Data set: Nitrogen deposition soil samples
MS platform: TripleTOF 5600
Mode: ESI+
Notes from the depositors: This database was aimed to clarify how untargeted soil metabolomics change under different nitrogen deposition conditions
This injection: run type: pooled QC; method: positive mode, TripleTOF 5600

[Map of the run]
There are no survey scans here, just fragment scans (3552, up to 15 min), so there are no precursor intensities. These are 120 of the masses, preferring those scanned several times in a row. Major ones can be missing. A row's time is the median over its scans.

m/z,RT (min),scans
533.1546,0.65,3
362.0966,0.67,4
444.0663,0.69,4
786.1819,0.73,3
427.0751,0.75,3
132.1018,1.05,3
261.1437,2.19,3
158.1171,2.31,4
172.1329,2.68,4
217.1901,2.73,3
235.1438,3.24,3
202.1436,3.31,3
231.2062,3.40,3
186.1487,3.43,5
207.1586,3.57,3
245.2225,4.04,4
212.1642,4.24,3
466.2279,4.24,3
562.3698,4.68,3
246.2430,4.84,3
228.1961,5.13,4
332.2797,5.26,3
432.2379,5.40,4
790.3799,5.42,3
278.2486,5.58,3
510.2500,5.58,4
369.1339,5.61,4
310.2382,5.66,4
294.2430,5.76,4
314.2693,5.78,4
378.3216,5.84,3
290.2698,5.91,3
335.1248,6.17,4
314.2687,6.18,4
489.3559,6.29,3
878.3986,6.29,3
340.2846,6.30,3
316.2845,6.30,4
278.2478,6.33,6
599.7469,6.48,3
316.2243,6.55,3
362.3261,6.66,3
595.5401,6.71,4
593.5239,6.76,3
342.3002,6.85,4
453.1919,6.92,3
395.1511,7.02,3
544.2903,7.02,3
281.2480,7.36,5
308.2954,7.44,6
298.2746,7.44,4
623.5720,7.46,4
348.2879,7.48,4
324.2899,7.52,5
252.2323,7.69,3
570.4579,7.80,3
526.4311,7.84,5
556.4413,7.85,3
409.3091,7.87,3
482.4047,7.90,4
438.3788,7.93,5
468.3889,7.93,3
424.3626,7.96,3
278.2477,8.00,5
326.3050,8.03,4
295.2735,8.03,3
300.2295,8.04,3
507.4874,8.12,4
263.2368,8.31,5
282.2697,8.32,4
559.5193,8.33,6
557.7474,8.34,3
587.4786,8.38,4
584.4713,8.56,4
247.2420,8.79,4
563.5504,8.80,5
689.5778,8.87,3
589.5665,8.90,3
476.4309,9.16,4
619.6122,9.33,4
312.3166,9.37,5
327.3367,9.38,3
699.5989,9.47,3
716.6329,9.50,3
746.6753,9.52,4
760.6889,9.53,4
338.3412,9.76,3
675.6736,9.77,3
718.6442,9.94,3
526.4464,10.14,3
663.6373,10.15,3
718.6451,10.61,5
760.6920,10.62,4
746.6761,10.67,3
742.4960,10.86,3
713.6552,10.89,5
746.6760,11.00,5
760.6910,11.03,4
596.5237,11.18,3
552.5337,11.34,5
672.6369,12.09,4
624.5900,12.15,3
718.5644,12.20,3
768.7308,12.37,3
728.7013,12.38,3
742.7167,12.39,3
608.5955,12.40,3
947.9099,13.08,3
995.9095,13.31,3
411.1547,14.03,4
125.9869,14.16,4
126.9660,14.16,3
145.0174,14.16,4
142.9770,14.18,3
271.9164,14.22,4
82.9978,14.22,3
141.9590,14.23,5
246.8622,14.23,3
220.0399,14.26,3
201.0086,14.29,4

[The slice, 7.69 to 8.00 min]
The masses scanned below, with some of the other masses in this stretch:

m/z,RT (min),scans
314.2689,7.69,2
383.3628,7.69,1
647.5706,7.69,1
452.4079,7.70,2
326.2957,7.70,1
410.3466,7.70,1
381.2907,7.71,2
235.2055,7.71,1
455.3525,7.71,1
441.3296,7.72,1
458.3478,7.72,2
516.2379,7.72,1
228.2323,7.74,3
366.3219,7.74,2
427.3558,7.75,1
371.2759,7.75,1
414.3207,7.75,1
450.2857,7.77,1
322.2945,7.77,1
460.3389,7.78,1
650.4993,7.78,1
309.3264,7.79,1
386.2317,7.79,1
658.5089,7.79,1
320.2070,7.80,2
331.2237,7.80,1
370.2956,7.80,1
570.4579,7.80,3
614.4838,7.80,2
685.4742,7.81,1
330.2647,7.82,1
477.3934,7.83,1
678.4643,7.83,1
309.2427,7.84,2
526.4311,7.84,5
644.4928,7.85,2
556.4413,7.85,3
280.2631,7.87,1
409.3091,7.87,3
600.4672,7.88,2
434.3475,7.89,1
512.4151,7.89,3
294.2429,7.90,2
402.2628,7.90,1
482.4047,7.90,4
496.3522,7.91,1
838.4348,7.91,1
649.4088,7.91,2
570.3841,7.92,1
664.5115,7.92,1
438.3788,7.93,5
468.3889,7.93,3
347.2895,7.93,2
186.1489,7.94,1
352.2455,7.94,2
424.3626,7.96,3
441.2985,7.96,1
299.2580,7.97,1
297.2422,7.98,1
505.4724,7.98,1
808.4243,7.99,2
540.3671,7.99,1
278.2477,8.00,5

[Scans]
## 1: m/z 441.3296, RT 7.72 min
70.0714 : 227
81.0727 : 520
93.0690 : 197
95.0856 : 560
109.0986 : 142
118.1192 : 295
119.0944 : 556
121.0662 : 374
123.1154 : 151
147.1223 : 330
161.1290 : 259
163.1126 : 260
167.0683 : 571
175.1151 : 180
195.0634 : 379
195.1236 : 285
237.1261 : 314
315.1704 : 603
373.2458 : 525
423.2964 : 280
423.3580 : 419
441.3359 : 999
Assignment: Small ions: 95.0856 C7H11+. No confident formula. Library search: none.

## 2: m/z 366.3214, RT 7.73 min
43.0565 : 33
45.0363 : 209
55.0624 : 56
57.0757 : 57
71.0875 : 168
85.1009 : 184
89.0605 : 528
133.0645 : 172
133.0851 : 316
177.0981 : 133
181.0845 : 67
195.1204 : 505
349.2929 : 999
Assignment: C19H44NO5+; most likely C19H40O5 as [M+NH4]+. No structure assigned. Confidence 0.96.
Peak formulas, by exact mass: 85.1009 = C6H13+; 349.2929 = C19H41O5+ loss of NH3
Possible structures for C19H40O5 [M+NH4]+ (probability): 2-[2-[2-(2-undecoxyethoxy)ethoxy]ethoxy]ethanol, CCCCCCCCCCCOCCOCCOCCOCCO (12%); 2-[2-[2-[2-(8-methyldecoxy)ethoxy]ethoxy]ethoxy]ethanol, CCC(C)CCCCCCCOCCOCCOCCOCCO (4%); none of these (84%)

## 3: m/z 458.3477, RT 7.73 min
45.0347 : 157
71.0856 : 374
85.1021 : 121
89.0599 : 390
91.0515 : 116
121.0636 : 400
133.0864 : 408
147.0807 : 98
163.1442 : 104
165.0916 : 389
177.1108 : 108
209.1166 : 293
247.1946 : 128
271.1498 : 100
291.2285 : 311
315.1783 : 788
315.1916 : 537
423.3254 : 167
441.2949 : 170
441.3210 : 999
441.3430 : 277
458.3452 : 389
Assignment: The ion is C25H48NO6+. Confidence 0.99. Likely class: Benzene and substituted derivatives.
Peak formulas, by exact mass: 45.0347 = C2H5O+; 71.0856 = C5H11+; 85.1021 = C6H13+; 121.0636 = C8H9O+; 147.0807 = C10H11O+; 165.0916 = C10H13O2+; 209.1166 = C12H17O3+; 315.1783 = C16H27O6+; 441.3210 = C25H45O6+ loss of NH3; 458.3452 = C25H48NO6+ precursor

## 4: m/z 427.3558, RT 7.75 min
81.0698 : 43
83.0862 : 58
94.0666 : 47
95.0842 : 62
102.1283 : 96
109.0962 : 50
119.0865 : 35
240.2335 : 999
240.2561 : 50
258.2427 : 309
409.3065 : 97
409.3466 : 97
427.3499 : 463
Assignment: Best ion formula, uncertain: C24H47N2O4+. Confidence 0.78.
Peak formulas, by exact mass: 81.0698 = C6H9+; 83.0862 = C6H11+; 94.0666 = C6H8N+; 95.0842 = C7H11+; 102.1283 = C6H16N+; 240.2335 = C15H30NO+; 258.2427 = C15H32NO2+; 409.3466 = C24H45N2O3+ loss of H2O; 427.3499 = C24H47N2O4+ precursor

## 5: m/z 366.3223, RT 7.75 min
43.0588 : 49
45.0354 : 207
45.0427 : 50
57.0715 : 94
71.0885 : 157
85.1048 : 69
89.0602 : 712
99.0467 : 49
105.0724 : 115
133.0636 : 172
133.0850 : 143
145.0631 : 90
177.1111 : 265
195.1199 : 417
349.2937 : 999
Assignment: C19H44NO5+; most likely C19H40O5 as [M+NH4]+. No structure assigned. Confidence 0.91. Likely class: Organooxygen compounds. A better scan would help confirm this.
Peak formulas, by exact mass: 349.2937 = C19H41O5+ loss of NH3
Possible structures for C19H40O5 [M+NH4]+ (probability): 2-[2-[2-(2-undecoxyethoxy)ethoxy]ethoxy]ethanol, CCCCCCCCCCCOCCOCCOCCOCCO (11%); 2-[2-[2-[2-(8-methyldecoxy)ethoxy]ethoxy]ethoxy]ethanol, CCC(C)CCCCCCCOCCOCCOCCOCCO (3%); none of these (86%)

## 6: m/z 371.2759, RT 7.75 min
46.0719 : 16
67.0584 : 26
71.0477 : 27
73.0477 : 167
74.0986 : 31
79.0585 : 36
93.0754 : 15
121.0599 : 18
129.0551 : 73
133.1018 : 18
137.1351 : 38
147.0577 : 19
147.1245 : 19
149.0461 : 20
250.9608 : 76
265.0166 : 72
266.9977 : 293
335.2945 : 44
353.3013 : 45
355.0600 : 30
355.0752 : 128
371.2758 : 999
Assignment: Comes out with scan 2, and the two masses fit one molecule, C19H40O5, as [M+NH4]+ there and [M+Na]+ here. From this scan alone: Reads as siloxane background ion. A better scan would help confirm this. Confidence 0.92.

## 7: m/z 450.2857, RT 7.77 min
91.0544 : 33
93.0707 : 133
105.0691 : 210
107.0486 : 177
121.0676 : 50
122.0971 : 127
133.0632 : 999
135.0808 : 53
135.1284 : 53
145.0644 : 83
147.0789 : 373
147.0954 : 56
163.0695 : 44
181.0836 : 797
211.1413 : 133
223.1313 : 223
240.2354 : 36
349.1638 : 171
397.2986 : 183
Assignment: Small ions: 122.0971 C8H12N+, 93.0707 C7H9+. No confident formula. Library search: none.

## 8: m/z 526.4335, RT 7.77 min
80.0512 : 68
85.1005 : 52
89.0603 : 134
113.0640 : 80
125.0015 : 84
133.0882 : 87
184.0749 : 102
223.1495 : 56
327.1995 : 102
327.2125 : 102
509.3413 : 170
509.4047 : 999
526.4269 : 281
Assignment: C27H60NO8+; most likely C27H56O8 as [M+NH4]+. No structure assigned. Confidence 0.92. Likely class: Organooxygen compounds.
Peak formulas, by exact mass: 85.1005 = C6H13+; 223.1495 = C17H19+; 327.1995 = C14H31O8+; 509.4047 = C27H57O8+ loss of NH3; 526.4269 = C27H60NO8+ precursor
Possible structures for C27H56O8 [M+NH4]+ (probability): CCCCCCCCCCCCCOCCOCCOCCOCCOCCOCCOCCO (32%); CC(C)CCCCCCCCCCOCCOCCOCCOCCOCCOCCOCCO (8%); none of these (60%)

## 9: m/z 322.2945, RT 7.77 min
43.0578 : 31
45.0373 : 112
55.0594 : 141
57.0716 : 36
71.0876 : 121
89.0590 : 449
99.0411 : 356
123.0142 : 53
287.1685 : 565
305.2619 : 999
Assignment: Best ion formula, uncertain: C17H40NO4+. A better scan would help confirm this. Much of the strong signal is not assigned to this ion.

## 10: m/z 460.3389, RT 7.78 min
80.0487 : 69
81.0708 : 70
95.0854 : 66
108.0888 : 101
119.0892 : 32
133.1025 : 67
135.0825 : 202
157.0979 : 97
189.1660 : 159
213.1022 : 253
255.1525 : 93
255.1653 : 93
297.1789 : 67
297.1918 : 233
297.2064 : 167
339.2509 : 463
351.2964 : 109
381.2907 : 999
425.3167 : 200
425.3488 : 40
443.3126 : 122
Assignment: Losses from the precursor: NH3 to 443.3126. Small ions: 81.0708 C6H9+. No confident formula. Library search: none.

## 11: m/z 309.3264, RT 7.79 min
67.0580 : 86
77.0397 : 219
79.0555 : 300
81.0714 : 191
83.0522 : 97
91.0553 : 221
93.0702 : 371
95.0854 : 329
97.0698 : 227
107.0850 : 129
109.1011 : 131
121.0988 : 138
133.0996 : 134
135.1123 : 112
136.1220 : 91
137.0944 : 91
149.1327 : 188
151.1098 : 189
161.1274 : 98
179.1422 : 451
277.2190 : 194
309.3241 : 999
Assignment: Small ions: 93.0702 C7H9+, 91.0553 C7H7+, 81.0714 C6H9+, 79.0555 C6H7+. Often a marker: 91.0553 (benzyl or tropylium); isomers are possible. No confident formula. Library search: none.

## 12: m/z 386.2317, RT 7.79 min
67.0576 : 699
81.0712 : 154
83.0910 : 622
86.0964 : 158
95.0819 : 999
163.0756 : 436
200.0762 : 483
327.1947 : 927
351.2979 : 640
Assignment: Small ions: 86.0964 C5H12N+, 81.0712 C6H9+. Often a marker: 86.0964 (leucine or isoleucine immonium); isomers are possible. No confident formula. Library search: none.

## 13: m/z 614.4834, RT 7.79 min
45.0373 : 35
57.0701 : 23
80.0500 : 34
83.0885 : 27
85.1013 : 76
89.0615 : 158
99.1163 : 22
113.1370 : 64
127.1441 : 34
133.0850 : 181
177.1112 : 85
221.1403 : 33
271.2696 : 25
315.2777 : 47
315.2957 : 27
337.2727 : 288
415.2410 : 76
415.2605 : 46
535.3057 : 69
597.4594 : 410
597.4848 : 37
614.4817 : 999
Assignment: C31H68NO10+; most likely C31H64O10 as [M+NH4]+. No structure assigned. Confidence 0.95. Likely class: Organooxygen compounds.
Peak formulas, by exact mass: 57.0701 = C4H9+; 85.1013 = C6H13+; 99.1163 = C7H15+; 133.0850 = C6H13O3+; 177.1112 = C8H17O4+; 221.1403 = C10H21O5+; 337.2727 = C21H37O3+; 597.4594 = C31H65O10+ loss of NH3; 614.4817 = C31H68NO10+ precursor
Possible structures for C31H64O10 [M+NH4]+ (probability): CCCCCCCCCCCCCOCCOCCOCCOCCOCCOCCOCCOCCOCCO (27%); CC(C)CCCCCCCCCCOCCOCCOCCOCCOCCOCCOCCOCCOCCO (8%); none of these (65%)

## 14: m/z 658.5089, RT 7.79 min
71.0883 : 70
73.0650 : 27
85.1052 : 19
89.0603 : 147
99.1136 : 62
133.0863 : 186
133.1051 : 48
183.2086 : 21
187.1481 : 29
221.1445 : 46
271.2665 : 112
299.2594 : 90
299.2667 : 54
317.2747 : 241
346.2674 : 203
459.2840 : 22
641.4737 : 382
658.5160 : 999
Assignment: Best ion formula, uncertain: C33H72NO11+. A better scan would help confirm this.

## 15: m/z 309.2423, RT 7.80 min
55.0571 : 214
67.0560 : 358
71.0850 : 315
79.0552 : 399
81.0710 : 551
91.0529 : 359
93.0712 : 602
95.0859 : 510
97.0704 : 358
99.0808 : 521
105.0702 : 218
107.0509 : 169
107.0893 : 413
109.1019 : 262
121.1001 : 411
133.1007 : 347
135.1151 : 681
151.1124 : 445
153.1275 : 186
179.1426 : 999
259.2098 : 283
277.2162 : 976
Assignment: A weak lead: FA 18:3;O methyl ester, C19H32O3, [M+H]+. Confidence 0.63.
Peak formulas, by exact mass: 71.0850 = C5H11+; 79.0552 = C6H7+; 81.0710 = C6H9+; 91.0529 = C7H7+; 93.0712 = C7H9+; 95.0859 = C7H11+; 99.0808 = C6H11O+; 105.0702 = C8H9+; 109.1019 = C8H13+; 121.1001 = C9H13+; 133.1007 = C10H13+; 151.1124 = C10H15O+; 153.1275 = C10H17O+; 179.1426 = C12H19O+; 277.2162 = C18H29O2+ loss of CH4O

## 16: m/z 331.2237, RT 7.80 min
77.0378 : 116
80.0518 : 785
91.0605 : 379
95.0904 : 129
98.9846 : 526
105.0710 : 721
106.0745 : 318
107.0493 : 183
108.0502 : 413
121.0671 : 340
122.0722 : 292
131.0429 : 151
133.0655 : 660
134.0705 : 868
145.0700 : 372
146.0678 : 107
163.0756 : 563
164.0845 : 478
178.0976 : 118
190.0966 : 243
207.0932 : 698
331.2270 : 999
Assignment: Comes out with scan 15, and the two masses fit one molecule, C19H32O3, as [M+H]+ there and [M+Na]+ here. So this ion is probably C19H32NaO3+.
Peak formulas, by exact mass: 105.0710 = C8H9+; 107.0493 = C7H7O+; 133.0655 = C9H9O+; 163.0756 = C10H11O2+; 331.2270 = C19H32NaO3+ precursor

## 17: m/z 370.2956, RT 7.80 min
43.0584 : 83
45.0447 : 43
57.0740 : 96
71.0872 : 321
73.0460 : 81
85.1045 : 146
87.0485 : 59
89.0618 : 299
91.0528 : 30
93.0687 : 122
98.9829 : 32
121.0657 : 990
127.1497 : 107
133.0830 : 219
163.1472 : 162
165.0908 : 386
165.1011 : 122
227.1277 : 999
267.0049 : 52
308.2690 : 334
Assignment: C21H40NO4+; most likely C21H36O4 as [M+NH4]+. No structure assigned. Confidence 0.94. Likely class: Phenol ethers.
Peak formulas, by exact mass: 93.0687 = C7H9+; 121.0657 = C8H9O+; 127.1497 = C9H19+; 163.1472 = C12H19+; 165.0908 = C10H13O2+; 227.1277 = C12H19O4+
Possible structures for C21H36O4 [M+NH4]+ (probability): CCCCCCC(C)(C)c1ccc(OCCOCCOCCO)cc1 (29%); none of these (71%)

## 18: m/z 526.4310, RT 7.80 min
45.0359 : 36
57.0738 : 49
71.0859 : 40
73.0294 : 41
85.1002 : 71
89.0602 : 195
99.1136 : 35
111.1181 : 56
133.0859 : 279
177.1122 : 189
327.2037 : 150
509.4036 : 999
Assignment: C27H60NO8+; most likely C27H56O8 as [M+NH4]+. No structure assigned. Confidence 0.99. Likely class: Organooxygen compounds.
Peak formulas, by exact mass: 71.0859 = C5H11+; 73.0294 = C3H5O2+; 85.1002 = C6H13+; 111.1181 = C8H15+; 327.2037 = C14H31O8+; 509.4036 = C27H57O8+ loss of NH3
Possible structures for C27H56O8 [M+NH4]+ (probability): CCCCCCCCCCCCCOCCOCCOCCOCCOCCOCCOCCO (32%); CC(C)CCCCCCCCCCOCCOCCOCCOCCOCCOCCOCCO (8%); none of these (60%)

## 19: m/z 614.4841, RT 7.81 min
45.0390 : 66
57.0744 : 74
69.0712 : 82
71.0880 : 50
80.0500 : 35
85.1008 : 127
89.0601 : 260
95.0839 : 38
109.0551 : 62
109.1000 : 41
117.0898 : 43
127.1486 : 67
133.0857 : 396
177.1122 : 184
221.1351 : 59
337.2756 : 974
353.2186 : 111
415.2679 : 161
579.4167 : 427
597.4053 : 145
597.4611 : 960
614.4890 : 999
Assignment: C31H68NO10+; most likely C31H64O10 as [M+NH4]+. No structure assigned. Confidence 0.94. Likely class: Organooxygen compounds.
Peak formulas, by exact mass: 69.0712 = C5H9+; 85.1008 = C6H13+; 89.0601 = C4H9O2+; 109.1000 = C8H13+; 117.0898 = C6H13O2+; 127.1486 = C9H19+; 133.0857 = C6H13O3+; 177.1122 = C8H17O4+; 337.2756 = C21H37O3+; 597.4611 = C31H65O10+ loss of NH3; 614.4890 = C31H68NO10+ precursor
Possible structures for C31H64O10 [M+NH4]+ (probability): CCCCCCCCCCCCCOCCOCCOCCOCCOCCOCCOCCOCCOCCO (27%); CC(C)CCCCCCCCCCOCCOCCOCCOCCOCCOCCOCCOCCOCCO (8%); none of these (65%)

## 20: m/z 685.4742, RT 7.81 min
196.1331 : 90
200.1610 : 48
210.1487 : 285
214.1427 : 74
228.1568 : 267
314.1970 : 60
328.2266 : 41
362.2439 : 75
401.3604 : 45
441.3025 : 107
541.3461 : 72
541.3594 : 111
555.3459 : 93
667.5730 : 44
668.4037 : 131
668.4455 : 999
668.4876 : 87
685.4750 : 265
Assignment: C35H65N4O9+; most likely C35H61N3O9 as [M+NH4]+. No structure assigned. Confidence 0.86. Likely class: Peptidomimetics.
Peak formulas, by exact mass: 196.1331 = C11H18NO2+; 210.1487 = C12H20NO2+; 314.1970 = C16H28NO5+; 362.2439 = C20H32N3O3+; 441.3025 = C21H45O9+; 541.3461 = C28H49N2O8+; 668.4455 = C35H62N3O9+ loss of NH3; 685.4750 = C35H65N4O9+ precursor
Possible structures for C35H61N3O9 [M+NH4]+ (probability): CCC(C)C1C(=O)OC(C(C)C)C(=O)N(C)C(CC(C)C)C(=O)OC(C(C)C)C(=O)N(C)C(C(C)C)C(=O)OC(C(C)C)C(=O)N1C (6%); Enniatin A1, CCC(C)C1C(=O)OC(C(C)C)C(=O)N(C)C(C(C)CC)C(=O)OC(C(C)C)C(=O)N(C)C(C(C)C)C(=O)OC(C(C)C)C(=O)N1C (6%); CCC(C)C1OC(=O)C(C(C)C)N(C)C(=O)C(C(C)C)OC(=O)C(C(C)C)N(C)C(=O)C(C(C)C)OC(=O)C(CC(C)C)N(C)C1=O (4%); none of these (84%)

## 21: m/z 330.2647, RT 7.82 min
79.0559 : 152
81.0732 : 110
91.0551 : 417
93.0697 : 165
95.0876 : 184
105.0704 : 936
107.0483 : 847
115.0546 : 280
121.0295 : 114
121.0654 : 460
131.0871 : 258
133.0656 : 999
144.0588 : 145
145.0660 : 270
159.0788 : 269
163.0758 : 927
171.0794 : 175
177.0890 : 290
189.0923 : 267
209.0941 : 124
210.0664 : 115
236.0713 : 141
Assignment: Best ion formula, uncertain: C18H36NO4+. Confidence 0.77.
Peak formulas, by exact mass: 91.0551 = C7H7+; 93.0697 = C7H9+; 105.0704 = C8H9+; 107.0483 = C7H7O+; 115.0546 = C9H7+; 121.0295 = C7H5O2+; 121.0654 = C8H9O+; 131.0871 = C10H11+; 133.0656 = C9H9O+; 145.0660 = C10H9O+; 163.0758 = C10H11O2+

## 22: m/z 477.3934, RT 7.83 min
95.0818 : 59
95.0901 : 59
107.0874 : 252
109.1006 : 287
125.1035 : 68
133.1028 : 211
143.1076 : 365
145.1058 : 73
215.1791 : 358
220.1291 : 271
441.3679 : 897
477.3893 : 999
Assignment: The ion is C30H53O4+.

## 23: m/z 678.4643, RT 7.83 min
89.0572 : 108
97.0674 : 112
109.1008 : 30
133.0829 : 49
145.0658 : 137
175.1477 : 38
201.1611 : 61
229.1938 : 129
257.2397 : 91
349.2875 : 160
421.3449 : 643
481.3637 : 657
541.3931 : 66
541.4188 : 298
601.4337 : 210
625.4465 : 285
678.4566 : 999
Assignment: Best ion formula, uncertain: C38H64NO9+. A better scan would help confirm this. Confidence 0.68.
Peak formulas, by exact mass: 109.1008 = C8H13+; 145.0658 = C10H9O+; 175.1477 = C13H19+; 229.1938 = C17H25+; 349.2875 = C26H37+; 421.3449 = C30H45O+; 481.3637 = C32H49O3+; 601.4337 = C33H61O9+ loss of C5H3N; 678.4566 = C38H64NO9+ precursor

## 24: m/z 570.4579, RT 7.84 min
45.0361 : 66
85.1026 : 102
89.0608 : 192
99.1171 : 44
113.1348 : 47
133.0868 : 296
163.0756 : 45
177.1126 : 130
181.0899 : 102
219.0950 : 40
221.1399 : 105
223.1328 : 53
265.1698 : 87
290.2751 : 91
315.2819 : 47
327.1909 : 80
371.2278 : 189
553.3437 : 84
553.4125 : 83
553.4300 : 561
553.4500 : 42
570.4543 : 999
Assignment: C29H64NO9+; most likely C29H60O9 as [M+NH4]+. No structure assigned. Confidence 0.89. Likely class: Organooxygen compounds. A better scan would help confirm this.
Peak formulas, by exact mass: 85.1026 = C6H13+; 89.0608 = C4H9O2+; 99.1171 = C7H15+; 133.0868 = C6H13O3+; 163.0756 = C10H11O2+; 177.1126 = C8H17O4+; 221.1399 = C10H21O5+; 223.1328 = C13H19O3+; 371.2278 = C16H35O9+; 553.4300 = C29H61O9+ loss of NH3; 570.4543 = C29H64NO9+ precursor
Possible structures for C29H60O9 [M+NH4]+ (probability): CCCCCCCCCCCCCOCCOCCOCCOCCOCCOCCOCCOCCO (27%); CC(C)CCCCCCCCCCOCCOCCOCCOCCOCCOCCOCCOCCO (6%); none of these (67%)

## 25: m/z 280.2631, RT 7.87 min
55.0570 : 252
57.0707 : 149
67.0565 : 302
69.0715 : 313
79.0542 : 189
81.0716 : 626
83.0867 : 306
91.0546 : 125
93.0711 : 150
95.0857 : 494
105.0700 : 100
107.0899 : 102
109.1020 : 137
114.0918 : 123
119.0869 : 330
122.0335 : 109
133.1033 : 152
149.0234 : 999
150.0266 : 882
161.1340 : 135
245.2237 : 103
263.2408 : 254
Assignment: The ion is C18H34NO+. A better scan would help confirm this. Much of the strong signal is not assigned to this ion.

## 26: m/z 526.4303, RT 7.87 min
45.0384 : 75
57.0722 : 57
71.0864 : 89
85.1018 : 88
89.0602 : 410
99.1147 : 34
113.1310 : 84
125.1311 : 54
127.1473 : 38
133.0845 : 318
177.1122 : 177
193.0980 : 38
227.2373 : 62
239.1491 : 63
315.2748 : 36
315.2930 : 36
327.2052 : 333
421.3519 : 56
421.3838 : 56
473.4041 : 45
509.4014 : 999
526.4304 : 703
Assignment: C27H60NO8+; most likely C27H56O8 as [M+NH4]+. No structure assigned. Confidence 0.97. Likely class: Organooxygen compounds.
Peak formulas, by exact mass: 71.0864 = C5H11+; 85.1018 = C6H13+; 125.1311 = C9H17+; 227.2373 = C15H31O+; 239.1491 = C10H23O6+; 421.3519 = C23H49O6+; 509.4014 = C27H57O8+ loss of NH3; 526.4304 = C27H60NO8+ precursor
Possible structures for C27H56O8 [M+NH4]+ (probability): CCCCCCCCCCCCCOCCOCCOCCOCCOCCOCCOCCO (32%); CC(C)CCCCCCCCCCOCCOCCOCCOCCOCCOCCOCCO (8%); none of these (60%)

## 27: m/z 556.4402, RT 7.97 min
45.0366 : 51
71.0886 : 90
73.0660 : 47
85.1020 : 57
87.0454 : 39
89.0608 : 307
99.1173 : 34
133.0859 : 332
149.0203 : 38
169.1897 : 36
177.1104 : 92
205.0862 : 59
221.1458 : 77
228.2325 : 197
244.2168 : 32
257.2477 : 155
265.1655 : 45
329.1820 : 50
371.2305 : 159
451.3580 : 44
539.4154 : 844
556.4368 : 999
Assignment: The ion is C28H62NO9+. Confidence 1.00.
Peak formulas, by exact mass: 73.0660 = C4H9O+; 85.1020 = C6H13+; 87.0454 = C4H7O2+; 89.0608 = C4H9O2+; 99.1173 = C7H15+; 133.0859 = C6H13O3+; 205.0862 = C12H13O3+; 228.2325 = C14H30NO+; 257.2477 = C16H33O2+; 265.1655 = C12H25O6+; 329.1820 = C13H29O9+; 371.2305 = C16H35O9+; 539.4154 = C28H59O9+ loss of NH3; 556.4368 = C28H62NO9+ precursor

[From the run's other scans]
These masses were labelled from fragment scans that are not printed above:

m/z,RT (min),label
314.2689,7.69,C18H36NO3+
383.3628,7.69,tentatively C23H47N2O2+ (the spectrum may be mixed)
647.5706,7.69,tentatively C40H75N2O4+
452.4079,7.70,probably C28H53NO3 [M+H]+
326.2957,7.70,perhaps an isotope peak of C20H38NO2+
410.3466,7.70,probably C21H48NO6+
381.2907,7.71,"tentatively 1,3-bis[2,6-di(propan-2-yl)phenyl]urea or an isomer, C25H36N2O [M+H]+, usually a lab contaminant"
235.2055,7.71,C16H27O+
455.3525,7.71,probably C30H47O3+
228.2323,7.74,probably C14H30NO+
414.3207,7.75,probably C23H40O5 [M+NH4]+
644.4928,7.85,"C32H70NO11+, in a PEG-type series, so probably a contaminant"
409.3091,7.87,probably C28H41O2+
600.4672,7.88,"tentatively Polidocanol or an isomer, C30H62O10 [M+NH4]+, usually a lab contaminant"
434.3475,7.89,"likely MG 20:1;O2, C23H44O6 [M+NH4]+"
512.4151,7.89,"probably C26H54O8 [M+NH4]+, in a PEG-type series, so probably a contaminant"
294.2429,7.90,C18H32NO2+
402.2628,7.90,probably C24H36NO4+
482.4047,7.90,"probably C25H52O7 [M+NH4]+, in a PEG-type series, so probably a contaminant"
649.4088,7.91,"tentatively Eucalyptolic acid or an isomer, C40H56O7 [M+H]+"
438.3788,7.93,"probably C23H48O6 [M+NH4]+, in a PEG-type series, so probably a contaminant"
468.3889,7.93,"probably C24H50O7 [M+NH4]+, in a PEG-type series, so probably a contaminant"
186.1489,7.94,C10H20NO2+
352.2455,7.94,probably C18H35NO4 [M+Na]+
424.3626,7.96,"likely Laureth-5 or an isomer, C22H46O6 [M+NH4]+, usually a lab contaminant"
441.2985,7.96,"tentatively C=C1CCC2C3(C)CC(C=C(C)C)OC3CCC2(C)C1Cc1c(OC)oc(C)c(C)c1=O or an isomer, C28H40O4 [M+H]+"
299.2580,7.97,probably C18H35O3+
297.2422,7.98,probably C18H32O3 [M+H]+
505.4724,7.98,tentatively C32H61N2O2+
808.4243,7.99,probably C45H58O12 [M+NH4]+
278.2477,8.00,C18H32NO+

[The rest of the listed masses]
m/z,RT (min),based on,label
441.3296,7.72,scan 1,unknown
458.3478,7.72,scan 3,C25H48NO6+
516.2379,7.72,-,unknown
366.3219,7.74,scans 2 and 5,probably C19H40O5 [M+NH4]+
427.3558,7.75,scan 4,tentatively C24H47N2O4+
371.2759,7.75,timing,probably [M+Na]+ of the molecule that gives 366.3219 (C19H40O5)
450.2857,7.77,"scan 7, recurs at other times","unknown (perhaps background, or a peak's tail)"
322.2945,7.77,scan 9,tentatively C17H40NO4+ (the spectrum may be mixed)
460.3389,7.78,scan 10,unknown
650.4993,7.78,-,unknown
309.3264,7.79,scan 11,unknown
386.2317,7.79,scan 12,unknown
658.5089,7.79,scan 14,"tentatively C33H72NO11+, in a PEG-type series, so probably a contaminant"
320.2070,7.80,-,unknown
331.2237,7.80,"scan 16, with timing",probably [M+Na]+ of the molecule that gives 309.2427 (tentatively FA 18:3;O methyl ester)
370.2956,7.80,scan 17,probably C21H36O4 [M+NH4]+
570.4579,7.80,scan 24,"probably C29H60O9 [M+NH4]+, in a PEG-type series, so probably a contaminant"
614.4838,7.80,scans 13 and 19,"probably C31H64O10 [M+NH4]+, in a PEG-type series, so probably a contaminant"
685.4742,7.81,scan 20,probably C35H61N3O9 [M+NH4]+
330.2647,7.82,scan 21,tentatively C18H36NO4+
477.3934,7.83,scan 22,probably C30H53O4+
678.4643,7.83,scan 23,tentatively C38H64NO9+
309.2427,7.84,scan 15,"tentatively FA 18:3;O methyl ester, C19H32O3 [M+H]+"
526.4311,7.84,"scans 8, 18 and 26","probably C27H56O8 [M+NH4]+, in a PEG-type series, so probably a contaminant"
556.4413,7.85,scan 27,"C28H62NO9+, in a PEG-type series, so probably a contaminant"
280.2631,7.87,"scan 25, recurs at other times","probably C18H34NO+ (the spectrum may be mixed) (perhaps background, or a peak's tail)"
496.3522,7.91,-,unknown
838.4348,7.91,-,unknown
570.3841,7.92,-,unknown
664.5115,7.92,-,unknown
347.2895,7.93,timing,probably [M+NH4]+ of the molecule that gives 352.2455 (C18H35NO4)
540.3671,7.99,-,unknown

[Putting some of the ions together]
- At 7.74 min, 2 masses probably come from one molecule, C19H40O5: 366.3219 [M+NH4]+ and 371.2759 [M+Na]+.
- At 7.84 min, 2 masses probably come from one molecule, tentatively FA 18:3;O methyl ester (C19H32O3): 309.2427 [M+H]+ and 331.2237 [M+Na]+.
- At 7.94 min, 2 masses probably come from one molecule, C18H35NO4: 352.2455 [M+Na]+ and 347.2895 [M+NH4]+.